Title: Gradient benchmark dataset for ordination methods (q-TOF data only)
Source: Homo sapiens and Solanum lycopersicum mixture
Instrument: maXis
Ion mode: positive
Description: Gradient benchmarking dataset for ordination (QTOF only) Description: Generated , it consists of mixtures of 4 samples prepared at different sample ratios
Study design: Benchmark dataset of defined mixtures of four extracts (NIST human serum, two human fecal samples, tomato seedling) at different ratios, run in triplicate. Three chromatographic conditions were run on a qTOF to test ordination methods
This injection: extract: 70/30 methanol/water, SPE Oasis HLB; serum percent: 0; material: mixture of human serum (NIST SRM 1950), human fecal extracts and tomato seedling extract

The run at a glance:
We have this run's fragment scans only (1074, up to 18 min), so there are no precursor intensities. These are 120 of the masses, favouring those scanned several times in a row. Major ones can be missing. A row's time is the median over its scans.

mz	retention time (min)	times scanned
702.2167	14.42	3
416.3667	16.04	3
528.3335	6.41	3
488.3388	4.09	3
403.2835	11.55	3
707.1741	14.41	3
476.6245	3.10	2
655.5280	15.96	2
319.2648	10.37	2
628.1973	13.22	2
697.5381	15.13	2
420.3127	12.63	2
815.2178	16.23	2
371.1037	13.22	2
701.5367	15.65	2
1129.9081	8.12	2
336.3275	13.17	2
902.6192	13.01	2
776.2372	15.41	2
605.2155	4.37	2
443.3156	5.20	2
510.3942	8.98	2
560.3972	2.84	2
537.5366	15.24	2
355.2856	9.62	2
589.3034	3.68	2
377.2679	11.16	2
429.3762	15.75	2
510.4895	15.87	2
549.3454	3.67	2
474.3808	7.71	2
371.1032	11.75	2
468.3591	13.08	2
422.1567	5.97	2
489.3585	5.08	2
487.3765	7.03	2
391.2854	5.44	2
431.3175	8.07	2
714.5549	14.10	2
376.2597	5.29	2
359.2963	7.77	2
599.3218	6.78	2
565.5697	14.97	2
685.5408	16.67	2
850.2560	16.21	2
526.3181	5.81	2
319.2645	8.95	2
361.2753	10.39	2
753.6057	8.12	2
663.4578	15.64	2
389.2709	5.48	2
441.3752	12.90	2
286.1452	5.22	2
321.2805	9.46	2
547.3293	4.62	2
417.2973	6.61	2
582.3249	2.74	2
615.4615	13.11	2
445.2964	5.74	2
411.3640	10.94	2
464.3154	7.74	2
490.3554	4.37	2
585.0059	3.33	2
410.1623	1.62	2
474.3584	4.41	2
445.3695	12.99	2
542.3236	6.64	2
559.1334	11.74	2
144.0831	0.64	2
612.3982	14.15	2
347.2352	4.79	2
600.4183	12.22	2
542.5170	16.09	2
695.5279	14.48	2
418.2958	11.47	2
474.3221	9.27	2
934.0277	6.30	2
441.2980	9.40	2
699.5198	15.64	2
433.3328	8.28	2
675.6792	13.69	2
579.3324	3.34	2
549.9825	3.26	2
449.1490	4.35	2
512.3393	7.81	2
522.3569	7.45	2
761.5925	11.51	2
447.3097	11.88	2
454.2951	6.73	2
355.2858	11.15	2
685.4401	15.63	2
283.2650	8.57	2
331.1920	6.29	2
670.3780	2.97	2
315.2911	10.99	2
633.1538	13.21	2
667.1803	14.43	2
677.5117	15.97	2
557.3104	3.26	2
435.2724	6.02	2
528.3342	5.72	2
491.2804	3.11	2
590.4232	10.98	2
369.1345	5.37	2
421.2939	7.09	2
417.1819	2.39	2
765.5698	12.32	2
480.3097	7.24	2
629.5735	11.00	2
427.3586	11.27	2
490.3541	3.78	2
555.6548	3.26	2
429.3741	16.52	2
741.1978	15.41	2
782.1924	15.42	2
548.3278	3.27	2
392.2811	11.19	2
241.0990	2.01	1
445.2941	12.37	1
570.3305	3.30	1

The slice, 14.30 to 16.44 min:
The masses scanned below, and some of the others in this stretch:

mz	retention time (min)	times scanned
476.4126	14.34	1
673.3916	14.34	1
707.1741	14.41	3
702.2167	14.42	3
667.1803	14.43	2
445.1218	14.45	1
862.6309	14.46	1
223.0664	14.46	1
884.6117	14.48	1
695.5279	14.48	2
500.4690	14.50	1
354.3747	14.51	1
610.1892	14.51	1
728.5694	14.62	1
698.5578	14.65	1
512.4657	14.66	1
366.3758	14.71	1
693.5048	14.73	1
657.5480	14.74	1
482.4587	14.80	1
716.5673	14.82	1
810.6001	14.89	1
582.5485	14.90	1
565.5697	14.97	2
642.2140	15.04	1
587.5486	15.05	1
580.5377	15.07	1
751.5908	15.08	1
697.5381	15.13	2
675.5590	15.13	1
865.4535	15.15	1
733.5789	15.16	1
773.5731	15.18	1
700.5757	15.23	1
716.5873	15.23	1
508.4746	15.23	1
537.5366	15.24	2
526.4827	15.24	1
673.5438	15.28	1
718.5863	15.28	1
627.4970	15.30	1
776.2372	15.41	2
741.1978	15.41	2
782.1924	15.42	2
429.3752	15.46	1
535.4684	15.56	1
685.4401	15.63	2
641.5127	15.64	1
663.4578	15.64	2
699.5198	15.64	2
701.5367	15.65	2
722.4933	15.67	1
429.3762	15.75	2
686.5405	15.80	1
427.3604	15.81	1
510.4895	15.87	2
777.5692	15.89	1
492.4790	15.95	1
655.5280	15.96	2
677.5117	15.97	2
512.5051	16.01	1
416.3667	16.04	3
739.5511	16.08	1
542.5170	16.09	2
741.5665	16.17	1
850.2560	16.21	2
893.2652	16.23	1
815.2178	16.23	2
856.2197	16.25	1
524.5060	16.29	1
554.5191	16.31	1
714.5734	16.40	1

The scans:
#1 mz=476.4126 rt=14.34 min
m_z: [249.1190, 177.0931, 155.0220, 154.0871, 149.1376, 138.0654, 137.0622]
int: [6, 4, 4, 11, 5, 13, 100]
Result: Tentative composition C30H54NO3+. A better scan would help confirm this. Some main peaks are unassigned, so the spectrum may be mixed.

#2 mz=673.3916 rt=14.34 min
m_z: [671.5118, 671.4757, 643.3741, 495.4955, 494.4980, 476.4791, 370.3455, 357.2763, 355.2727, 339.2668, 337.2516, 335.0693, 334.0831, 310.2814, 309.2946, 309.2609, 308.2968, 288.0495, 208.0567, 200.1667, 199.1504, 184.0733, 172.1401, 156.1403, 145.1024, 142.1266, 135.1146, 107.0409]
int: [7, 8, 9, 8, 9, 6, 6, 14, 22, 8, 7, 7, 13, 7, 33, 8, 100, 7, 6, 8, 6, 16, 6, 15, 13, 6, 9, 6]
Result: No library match. No formula scored well. Low-mass fragments fit 156.1403 C9H18NO+, 145.1024 C11H13+.

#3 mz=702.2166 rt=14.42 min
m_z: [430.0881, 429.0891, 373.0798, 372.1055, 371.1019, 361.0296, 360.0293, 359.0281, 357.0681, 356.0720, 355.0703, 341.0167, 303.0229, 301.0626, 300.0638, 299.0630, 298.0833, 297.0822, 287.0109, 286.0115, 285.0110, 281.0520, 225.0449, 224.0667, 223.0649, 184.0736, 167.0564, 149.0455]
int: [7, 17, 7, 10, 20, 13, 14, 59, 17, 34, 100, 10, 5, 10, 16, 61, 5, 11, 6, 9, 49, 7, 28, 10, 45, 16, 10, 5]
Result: Reads as siloxane background ion.

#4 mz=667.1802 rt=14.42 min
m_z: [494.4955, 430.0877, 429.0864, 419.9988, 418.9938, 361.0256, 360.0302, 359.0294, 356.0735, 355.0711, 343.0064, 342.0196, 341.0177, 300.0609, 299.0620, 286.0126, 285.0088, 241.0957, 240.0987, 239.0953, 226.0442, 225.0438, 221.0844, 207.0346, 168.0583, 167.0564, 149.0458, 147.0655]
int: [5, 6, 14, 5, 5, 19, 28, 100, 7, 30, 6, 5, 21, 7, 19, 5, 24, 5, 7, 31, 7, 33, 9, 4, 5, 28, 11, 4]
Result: Reads as siloxane background ion.

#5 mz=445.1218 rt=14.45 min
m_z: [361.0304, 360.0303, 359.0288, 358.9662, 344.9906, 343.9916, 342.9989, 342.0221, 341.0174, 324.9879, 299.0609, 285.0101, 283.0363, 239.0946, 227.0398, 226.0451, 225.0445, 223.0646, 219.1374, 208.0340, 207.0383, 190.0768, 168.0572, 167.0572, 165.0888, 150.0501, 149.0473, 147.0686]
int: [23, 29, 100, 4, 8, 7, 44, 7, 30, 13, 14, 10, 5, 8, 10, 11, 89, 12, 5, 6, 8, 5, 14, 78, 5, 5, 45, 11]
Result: Reads as siloxane background ion.

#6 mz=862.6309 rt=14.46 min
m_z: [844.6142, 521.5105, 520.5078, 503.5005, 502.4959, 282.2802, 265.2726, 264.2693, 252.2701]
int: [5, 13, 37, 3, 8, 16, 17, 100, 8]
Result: Hex2Cer 18:1;O2/16:0, C46H87NO13, [M+H]+ (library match). (dihexosylceramide).
Peaks: 844.6142 = C46H86NO12+ (H2O lost); 282.2802 = C18H36NO+; 264.2693 = C18H34N+; 252.2701 = C17H34N+

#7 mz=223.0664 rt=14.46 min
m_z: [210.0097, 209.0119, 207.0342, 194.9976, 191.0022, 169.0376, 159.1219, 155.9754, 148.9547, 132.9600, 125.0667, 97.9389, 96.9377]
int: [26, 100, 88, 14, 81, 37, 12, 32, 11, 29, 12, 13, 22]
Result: Reads as metal adduct ion.

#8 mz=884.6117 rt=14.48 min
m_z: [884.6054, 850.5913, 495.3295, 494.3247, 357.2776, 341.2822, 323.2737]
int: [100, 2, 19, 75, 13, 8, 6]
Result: Comes out with scan 6, and together they fit one molecule, C46H87NO13, as [M+H]+ there and [M+Na]+ here. A weak lead: Hex2Cer 34:1;O2, C46H87NO13, [M+Na]+. Another ion of the same compound would help confirm this.
Peaks: 884.6054 = precursor; 357.2776 = C22H38NaO2+; 341.2822 = C22H38NaO+

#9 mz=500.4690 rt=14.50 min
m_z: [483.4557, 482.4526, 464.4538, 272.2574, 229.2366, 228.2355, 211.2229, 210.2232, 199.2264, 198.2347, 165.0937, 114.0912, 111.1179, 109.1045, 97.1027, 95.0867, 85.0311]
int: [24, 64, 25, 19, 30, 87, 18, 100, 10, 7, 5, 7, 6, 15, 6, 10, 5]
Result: Ion formula C30H62NO4+; adduct and structure open. A better scan would help confirm this.

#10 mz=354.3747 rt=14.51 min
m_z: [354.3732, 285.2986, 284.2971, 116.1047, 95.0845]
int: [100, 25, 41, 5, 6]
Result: Likely formula C23H47NO ([M+H]+, ion C23H48NO+). Likely class: Fatty Acyls.
Peaks: 354.3732 = precursor; 284.2971 = C18H38NO+ (C5H10 lost)
Possible structures for C23H47NO [M+H]+ (probability): amylamine-C18:0, CCCCCCCCCCCCCCCCCC(=O)NCCCCC (0.11); N-(3-methylbutyl)octadecanamide, CCCCCCCCCCCCCCCCCC(=O)NCCC(C)C (0.05); something else (0.84)

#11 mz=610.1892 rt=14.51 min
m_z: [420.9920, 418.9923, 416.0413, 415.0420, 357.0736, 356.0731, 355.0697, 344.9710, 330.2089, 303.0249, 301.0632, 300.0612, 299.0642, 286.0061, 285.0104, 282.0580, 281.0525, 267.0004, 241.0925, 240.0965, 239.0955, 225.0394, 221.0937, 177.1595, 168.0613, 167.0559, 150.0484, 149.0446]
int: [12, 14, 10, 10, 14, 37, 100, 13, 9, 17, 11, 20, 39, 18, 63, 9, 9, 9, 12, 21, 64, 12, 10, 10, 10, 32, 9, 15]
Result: Reads as siloxane background ion. A better scan would help confirm this.

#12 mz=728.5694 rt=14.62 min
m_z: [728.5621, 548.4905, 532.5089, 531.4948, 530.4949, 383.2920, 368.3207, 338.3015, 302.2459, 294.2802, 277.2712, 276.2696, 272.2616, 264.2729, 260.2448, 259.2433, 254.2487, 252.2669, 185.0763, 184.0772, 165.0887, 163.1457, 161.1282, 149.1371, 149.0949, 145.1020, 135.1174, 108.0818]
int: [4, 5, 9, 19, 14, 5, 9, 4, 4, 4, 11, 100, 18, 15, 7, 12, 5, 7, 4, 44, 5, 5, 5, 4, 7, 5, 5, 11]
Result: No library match. No formula scored well. Low-mass fragments fit 145.1020 C11H13+, 135.1174 C10H15+, 108.0818 C7H10N+.

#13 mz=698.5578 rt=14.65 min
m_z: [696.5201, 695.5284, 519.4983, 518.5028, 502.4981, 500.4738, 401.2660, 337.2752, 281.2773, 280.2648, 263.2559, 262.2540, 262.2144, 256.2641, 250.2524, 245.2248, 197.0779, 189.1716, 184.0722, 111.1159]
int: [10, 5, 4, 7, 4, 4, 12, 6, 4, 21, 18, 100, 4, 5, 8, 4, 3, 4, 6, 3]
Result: A weak lead: HexCer 34:2;O2, C40H75NO8, [M+H]+.
Peaks: 500.4738 = C30H62NO4+ (C10H14O4 lost); 337.2752 = C21H37O3+; 280.2648 = C18H34NO+; 262.2540 = C18H32N+; 256.2641 = C16H34NO+

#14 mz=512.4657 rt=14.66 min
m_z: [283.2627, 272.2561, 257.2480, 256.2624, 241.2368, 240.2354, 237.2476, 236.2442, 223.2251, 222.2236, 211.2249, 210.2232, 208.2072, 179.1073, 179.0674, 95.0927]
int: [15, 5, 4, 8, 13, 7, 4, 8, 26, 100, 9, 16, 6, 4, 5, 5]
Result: Tentative composition C31H62NO4+. A better scan would help confirm this.
Peaks: 257.2480 = C16H33O2+; 240.2354 = C15H30NO+; 222.2236 = C15H28N+; 210.2232 = C14H28N+; 208.2072 = C14H26N+

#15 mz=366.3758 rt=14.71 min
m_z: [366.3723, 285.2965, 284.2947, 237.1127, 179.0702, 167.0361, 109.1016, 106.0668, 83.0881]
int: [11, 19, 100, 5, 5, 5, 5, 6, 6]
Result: [M+H]+ of C24H47NO; a weak lead is N-cyclohexyloctadecanamide, CCCCCCCCCCCCCCCCCC(=O)NC1CCCCC1 or something close to it.
Peaks: 366.3723 = precursor; 284.2947 = C18H38NO+ (C6H10 lost); 109.1016 = C8H13+

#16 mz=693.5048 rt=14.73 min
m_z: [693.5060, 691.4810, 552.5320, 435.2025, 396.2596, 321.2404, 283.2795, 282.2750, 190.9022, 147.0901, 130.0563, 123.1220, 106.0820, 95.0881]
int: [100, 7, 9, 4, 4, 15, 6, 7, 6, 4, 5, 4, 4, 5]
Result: Tentative composition C42H70NaO6+. Another ion of the same compound would help confirm this.

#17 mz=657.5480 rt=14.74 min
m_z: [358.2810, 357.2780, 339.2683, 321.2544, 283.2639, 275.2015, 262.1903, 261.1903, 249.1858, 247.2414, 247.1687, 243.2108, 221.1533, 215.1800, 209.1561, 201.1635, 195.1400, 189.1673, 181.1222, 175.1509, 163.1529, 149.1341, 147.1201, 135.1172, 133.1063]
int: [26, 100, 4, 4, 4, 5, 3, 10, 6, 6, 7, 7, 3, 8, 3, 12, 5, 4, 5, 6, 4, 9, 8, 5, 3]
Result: Ion formula C42H73O5+; adduct and structure open. A better scan would help confirm this.

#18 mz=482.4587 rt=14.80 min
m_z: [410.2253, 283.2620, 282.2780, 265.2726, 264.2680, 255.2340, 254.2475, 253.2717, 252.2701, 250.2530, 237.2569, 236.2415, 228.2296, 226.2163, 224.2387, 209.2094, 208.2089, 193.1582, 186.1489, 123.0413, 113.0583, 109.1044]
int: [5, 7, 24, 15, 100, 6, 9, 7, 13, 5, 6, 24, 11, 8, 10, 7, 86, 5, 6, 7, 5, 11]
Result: Lipid: Cer 30:1;O2 (C30H59NO3, [M+H]+).
Peaks: 255.2340 = C16H31O2+; 252.2701 = C17H34N+; 250.2530 = C17H32N+; 226.2163 = C14H28NO+; 224.2387 = C15H30N+; 186.1489 = C10H20NO2+

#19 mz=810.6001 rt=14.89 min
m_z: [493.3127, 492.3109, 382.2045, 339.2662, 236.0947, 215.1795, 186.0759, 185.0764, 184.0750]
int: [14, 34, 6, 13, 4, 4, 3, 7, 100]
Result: Lipid: PC 38:4 (C46H84NO8P, [M+H]+).
Peaks: 492.3109 = C24H47NO7P+; 382.2045 = C23H28NO4+; 339.2662 = C17H40O4P+; 184.0750 = C5H15NO4P+

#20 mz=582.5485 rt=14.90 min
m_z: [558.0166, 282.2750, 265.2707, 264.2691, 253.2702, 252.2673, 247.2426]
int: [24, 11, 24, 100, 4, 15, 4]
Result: Likely the lipid Cer 36:1;O3 (C36H71NO4, [M+H]+). A better scan would help confirm this.
Peaks: 264.2691 = C18H34N+; 247.2426 = C18H31+

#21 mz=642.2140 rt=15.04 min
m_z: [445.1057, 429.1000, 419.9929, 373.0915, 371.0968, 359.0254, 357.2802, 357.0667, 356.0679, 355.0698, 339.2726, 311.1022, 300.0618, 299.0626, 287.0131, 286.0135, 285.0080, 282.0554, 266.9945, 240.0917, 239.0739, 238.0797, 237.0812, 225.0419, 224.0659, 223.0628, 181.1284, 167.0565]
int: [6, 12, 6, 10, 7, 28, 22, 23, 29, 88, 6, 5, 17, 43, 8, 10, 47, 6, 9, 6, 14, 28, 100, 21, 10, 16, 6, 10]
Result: Reads as siloxane background ion.

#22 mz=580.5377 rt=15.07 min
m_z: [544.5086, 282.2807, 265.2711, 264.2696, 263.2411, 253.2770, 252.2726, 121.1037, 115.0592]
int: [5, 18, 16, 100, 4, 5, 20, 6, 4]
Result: Likely formula C36H69NO4 ([M+H]+, ion C36H70NO4+). Likely class: Fatty Acyls.
Peaks: 544.5086 = C36H66NO2+ (2 H2O lost); 282.2807 = C18H36NO+; 264.2696 = C18H34N+

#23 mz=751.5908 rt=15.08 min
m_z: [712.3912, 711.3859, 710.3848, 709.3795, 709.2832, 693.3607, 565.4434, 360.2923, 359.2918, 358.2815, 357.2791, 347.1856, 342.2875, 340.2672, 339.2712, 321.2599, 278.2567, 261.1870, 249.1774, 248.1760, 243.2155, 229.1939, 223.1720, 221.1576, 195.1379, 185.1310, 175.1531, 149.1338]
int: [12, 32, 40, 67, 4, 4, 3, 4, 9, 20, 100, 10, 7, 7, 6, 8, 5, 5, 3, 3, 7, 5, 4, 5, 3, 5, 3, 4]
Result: Tentative composition C48H79O6+. A better scan would help confirm this. Some main peaks are unassigned, so the spectrum may be mixed.

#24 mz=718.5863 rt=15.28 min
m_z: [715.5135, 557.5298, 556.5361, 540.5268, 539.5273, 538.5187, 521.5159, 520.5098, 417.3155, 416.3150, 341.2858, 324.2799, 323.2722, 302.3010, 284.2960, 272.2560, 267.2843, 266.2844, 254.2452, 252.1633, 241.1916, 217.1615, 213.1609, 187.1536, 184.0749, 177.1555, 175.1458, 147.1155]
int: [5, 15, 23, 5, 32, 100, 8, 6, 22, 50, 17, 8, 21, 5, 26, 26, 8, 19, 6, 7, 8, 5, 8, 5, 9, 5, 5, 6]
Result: Likely formula C40H79NO9 ([M+H]+, ion C40H80NO9+).
Peaks: 557.5298 = C38H69O2+; 556.5361 = C34H70NO4+ (C6H10O5 lost); 538.5187 = C34H68NO3+ (C6H12O6 lost); 520.5098 = C34H66NO2+ (C6H14O7 lost); 341.2858 = C24H37O+; 284.2960 = C18H38NO+; 266.2844 = C18H36N+; 217.1615 = C15H21O+

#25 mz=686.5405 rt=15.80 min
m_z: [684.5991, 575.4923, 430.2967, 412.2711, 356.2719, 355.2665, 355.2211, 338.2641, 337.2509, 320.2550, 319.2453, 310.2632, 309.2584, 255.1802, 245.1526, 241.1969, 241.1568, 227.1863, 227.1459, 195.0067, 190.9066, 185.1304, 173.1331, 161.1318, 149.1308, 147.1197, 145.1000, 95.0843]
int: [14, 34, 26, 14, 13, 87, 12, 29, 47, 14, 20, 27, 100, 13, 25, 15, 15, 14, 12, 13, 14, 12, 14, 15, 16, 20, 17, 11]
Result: Likely formula C42H71NO6 ([M+H]+, ion C42H72NO6+). Likely class: Steroids and steroid derivatives.
Peaks: 575.4923 = C36H65NO4+•; 430.2967 = C26H40NO4+; 412.2711 = C22H38NO6+; 355.2665 = C24H35O2+; 338.2641 = C24H34O+•; 319.2453 = C24H31+; 309.2584 = C23H33+; 241.1969 = C18H25+; 227.1459 = C16H19O+; 173.1331 = C13H17+
Possible structures for C42H71NO6 [M+H]+ (probability): CCCCCCCCCCCCCCCC(=O)OC1CCC2(C)C(CCC3C2CC(=O)C2(C)C(C(C)CCC(=O)NCC(=O)O)CCC32)C1 (in silico) (0.18); something else (0.82)

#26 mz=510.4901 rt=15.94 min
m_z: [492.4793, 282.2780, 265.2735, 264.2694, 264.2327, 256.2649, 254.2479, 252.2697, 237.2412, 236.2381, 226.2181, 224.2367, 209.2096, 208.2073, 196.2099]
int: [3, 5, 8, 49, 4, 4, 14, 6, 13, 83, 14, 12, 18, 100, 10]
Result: Fragments are those of a ceramide. Mass fits Cer 32:1;O2, C32H63NO3, as [M+H]+. Only the total of carbons and double bonds is known.
Peaks: 264.2694 = C18H34N+; 256.2649 = C16H34NO+; 254.2479 = C16H32NO+; 252.2697 = C17H34N+; 236.2381 = C16H30N+; 226.2181 = C14H28NO+; 208.2073 = C14H26N+

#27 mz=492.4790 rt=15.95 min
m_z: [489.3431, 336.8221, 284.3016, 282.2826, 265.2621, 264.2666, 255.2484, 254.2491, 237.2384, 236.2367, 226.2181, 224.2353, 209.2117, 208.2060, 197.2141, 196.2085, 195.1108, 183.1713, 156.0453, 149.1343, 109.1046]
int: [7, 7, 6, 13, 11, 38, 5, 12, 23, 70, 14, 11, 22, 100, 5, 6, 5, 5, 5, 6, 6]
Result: Elutes with scan 26, and the two masses fit one molecule, C32H63NO3, as [M+H]+ there and [M+H-H2O]+ here. So this ion is probably C32H62NO2+.

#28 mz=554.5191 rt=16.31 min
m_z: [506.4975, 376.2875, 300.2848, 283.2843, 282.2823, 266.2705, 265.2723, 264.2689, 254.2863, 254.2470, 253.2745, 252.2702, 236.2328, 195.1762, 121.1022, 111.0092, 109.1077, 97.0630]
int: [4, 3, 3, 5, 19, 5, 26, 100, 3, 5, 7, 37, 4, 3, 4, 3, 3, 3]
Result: Likely formula C34H67NO4 ([M+H]+, ion C34H68NO4+).
Peaks: 282.2823 = C18H36NO+; 264.2689 = C18H34N+; 252.2702 = C17H34N+

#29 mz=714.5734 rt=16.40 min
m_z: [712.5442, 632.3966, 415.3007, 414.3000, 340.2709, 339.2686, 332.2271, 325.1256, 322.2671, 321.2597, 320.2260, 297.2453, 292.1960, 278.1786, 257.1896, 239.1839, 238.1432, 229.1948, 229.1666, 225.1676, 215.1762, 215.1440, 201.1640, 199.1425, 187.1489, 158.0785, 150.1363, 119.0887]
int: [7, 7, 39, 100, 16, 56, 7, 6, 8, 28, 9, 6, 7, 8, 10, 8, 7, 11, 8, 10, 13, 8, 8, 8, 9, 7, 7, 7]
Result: Ion formula C44H76NO6+; adduct and structure open. Likely class: Steroids and steroid derivatives.
Peaks: 339.2686 = C24H35O+; 321.2597 = C24H33+; 320.2260 = C19H30NO3+; 297.2453 = C18H33O3+; 278.1786 = C16H24NO3+; 229.1948 = C17H25+; 215.1440 = C15H19O+; 201.1640 = C15H21+; 187.1489 = C14H19+

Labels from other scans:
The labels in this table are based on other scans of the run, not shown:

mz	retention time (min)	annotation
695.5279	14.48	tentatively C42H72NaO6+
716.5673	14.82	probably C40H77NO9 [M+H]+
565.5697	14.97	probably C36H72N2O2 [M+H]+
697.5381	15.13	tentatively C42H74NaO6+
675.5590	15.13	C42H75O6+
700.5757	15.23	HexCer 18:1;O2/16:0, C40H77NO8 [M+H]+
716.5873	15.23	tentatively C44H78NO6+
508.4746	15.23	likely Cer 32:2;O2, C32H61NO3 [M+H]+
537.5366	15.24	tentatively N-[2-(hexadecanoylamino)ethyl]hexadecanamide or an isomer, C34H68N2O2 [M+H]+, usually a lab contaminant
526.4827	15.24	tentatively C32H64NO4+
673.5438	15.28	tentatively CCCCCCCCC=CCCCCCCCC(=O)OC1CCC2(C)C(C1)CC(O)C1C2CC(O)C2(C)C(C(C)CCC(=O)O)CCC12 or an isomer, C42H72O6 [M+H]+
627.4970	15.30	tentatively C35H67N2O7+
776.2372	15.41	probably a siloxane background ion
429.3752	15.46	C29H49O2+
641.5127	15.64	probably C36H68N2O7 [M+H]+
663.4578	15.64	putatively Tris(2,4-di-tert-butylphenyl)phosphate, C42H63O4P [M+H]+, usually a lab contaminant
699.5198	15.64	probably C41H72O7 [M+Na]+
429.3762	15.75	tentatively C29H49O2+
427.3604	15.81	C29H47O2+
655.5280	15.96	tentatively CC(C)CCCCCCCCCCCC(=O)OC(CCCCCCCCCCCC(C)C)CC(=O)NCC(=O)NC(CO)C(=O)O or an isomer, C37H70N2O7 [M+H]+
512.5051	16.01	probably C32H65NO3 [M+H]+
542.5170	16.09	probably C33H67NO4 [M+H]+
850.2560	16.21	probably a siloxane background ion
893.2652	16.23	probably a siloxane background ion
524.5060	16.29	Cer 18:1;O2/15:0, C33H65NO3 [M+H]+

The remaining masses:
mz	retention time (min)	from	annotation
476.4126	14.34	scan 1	tentatively C30H54NO3+ (the spectrum may be mixed)
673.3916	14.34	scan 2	no label
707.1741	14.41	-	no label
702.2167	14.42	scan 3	probably a siloxane background ion
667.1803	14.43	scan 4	probably a siloxane background ion
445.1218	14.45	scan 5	probably a siloxane background ion
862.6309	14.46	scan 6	putatively Hex2Cer 18:1;O2/16:0, C46H87NO13 [M+H]+
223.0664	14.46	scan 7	probably a metal adduct ion
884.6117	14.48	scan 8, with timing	probably [M+Na]+ of the molecule that gives 862.6309 (putatively Hex2Cer 18:1;O2/16:0)
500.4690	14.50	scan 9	probably C30H62NO4+
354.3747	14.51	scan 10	probably C23H47NO [M+H]+
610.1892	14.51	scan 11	probably a siloxane background ion
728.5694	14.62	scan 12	no label
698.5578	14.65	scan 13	tentatively HexCer 34:2;O2, C40H75NO8 [M+H]+
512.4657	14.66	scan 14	tentatively C31H62NO4+
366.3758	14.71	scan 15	tentatively N-cyclohexyloctadecanamide or an isomer, C24H47NO [M+H]+, usually a lab contaminant
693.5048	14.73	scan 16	tentatively C42H70NaO6+
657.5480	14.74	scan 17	probably C42H73O5+
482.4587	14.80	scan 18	Cer 30:1;O2, C30H59NO3 [M+H]+
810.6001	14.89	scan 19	PC 38:4, C46H84NO8P [M+H]+
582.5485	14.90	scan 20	likely Cer 36:1;O3, C36H71NO4 [M+H]+
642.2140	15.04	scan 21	probably a siloxane background ion
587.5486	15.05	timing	probably [M+Na]+ of the molecule that gives 565.5697 (C36H72N2O2)
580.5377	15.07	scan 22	probably C36H69NO4 [M+H]+
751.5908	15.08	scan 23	tentatively C48H79O6+ (the spectrum may be mixed)
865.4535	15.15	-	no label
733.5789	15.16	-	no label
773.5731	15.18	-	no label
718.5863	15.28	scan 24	probably C40H79NO9 [M+H]+
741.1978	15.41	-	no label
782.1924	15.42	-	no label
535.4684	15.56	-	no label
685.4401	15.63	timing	probably [M+Na]+ of the molecule that gives 663.4578 (putatively Tris(2,4-di-tert-butylphenyl)phosphate), usually a lab contaminant
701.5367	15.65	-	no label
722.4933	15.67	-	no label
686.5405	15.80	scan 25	probably C42H71NO6 [M+H]+
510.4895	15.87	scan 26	Cer 32:1;O2, C32H63NO3 [M+H]+
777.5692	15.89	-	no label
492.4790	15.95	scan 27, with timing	probably [M+H-H2O]+ of the molecule that gives 510.4895 (Cer 32:1;O2)
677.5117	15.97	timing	probably [M+Na]+ of the molecule that gives 655.5280 (C37H70N2O7)
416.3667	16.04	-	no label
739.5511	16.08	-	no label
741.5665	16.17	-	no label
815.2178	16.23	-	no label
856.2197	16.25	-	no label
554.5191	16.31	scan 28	probably C34H67NO4 [M+H]+
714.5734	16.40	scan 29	C44H76NO6+

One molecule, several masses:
- At 14.46 min, 2 masses probably come from one molecule, putatively Hex2Cer 18:1;O2/16:0 (C46H87NO13): 862.6309 [M+H]+ and 884.6117 [M+Na]+.
- At 14.97 min, 2 masses probably come from one molecule, C36H72N2O2: 565.5697 [M+H]+ and 587.5486 [M+Na]+.
- At 15.64 min, 2 masses probably come from one molecule, putatively Tris(2,4-di-tert-butylphenyl)phosphate (C42H63O4P), usually a lab contaminant: 663.4578 [M+H]+ and 685.4401 [M+Na]+.
- At 15.87 min, 2 masses probably come from one molecule, Cer 32:1;O2 (C32H63NO3): 510.4895 [M+H]+ and 492.4790 [M+H-H2O]+.
- At 15.96 min, 2 masses probably come from one molecule, tentatively CC(C)CCCCCCCCCCCC(=O)OC(CCCCCCCCCCCC(C)C)CC(=O)NCC(=O)NC(CO)C(=O)O or an isomer (C37H70N2O7): 655.5280 [M+H]+ and 677.5117 [M+Na]+.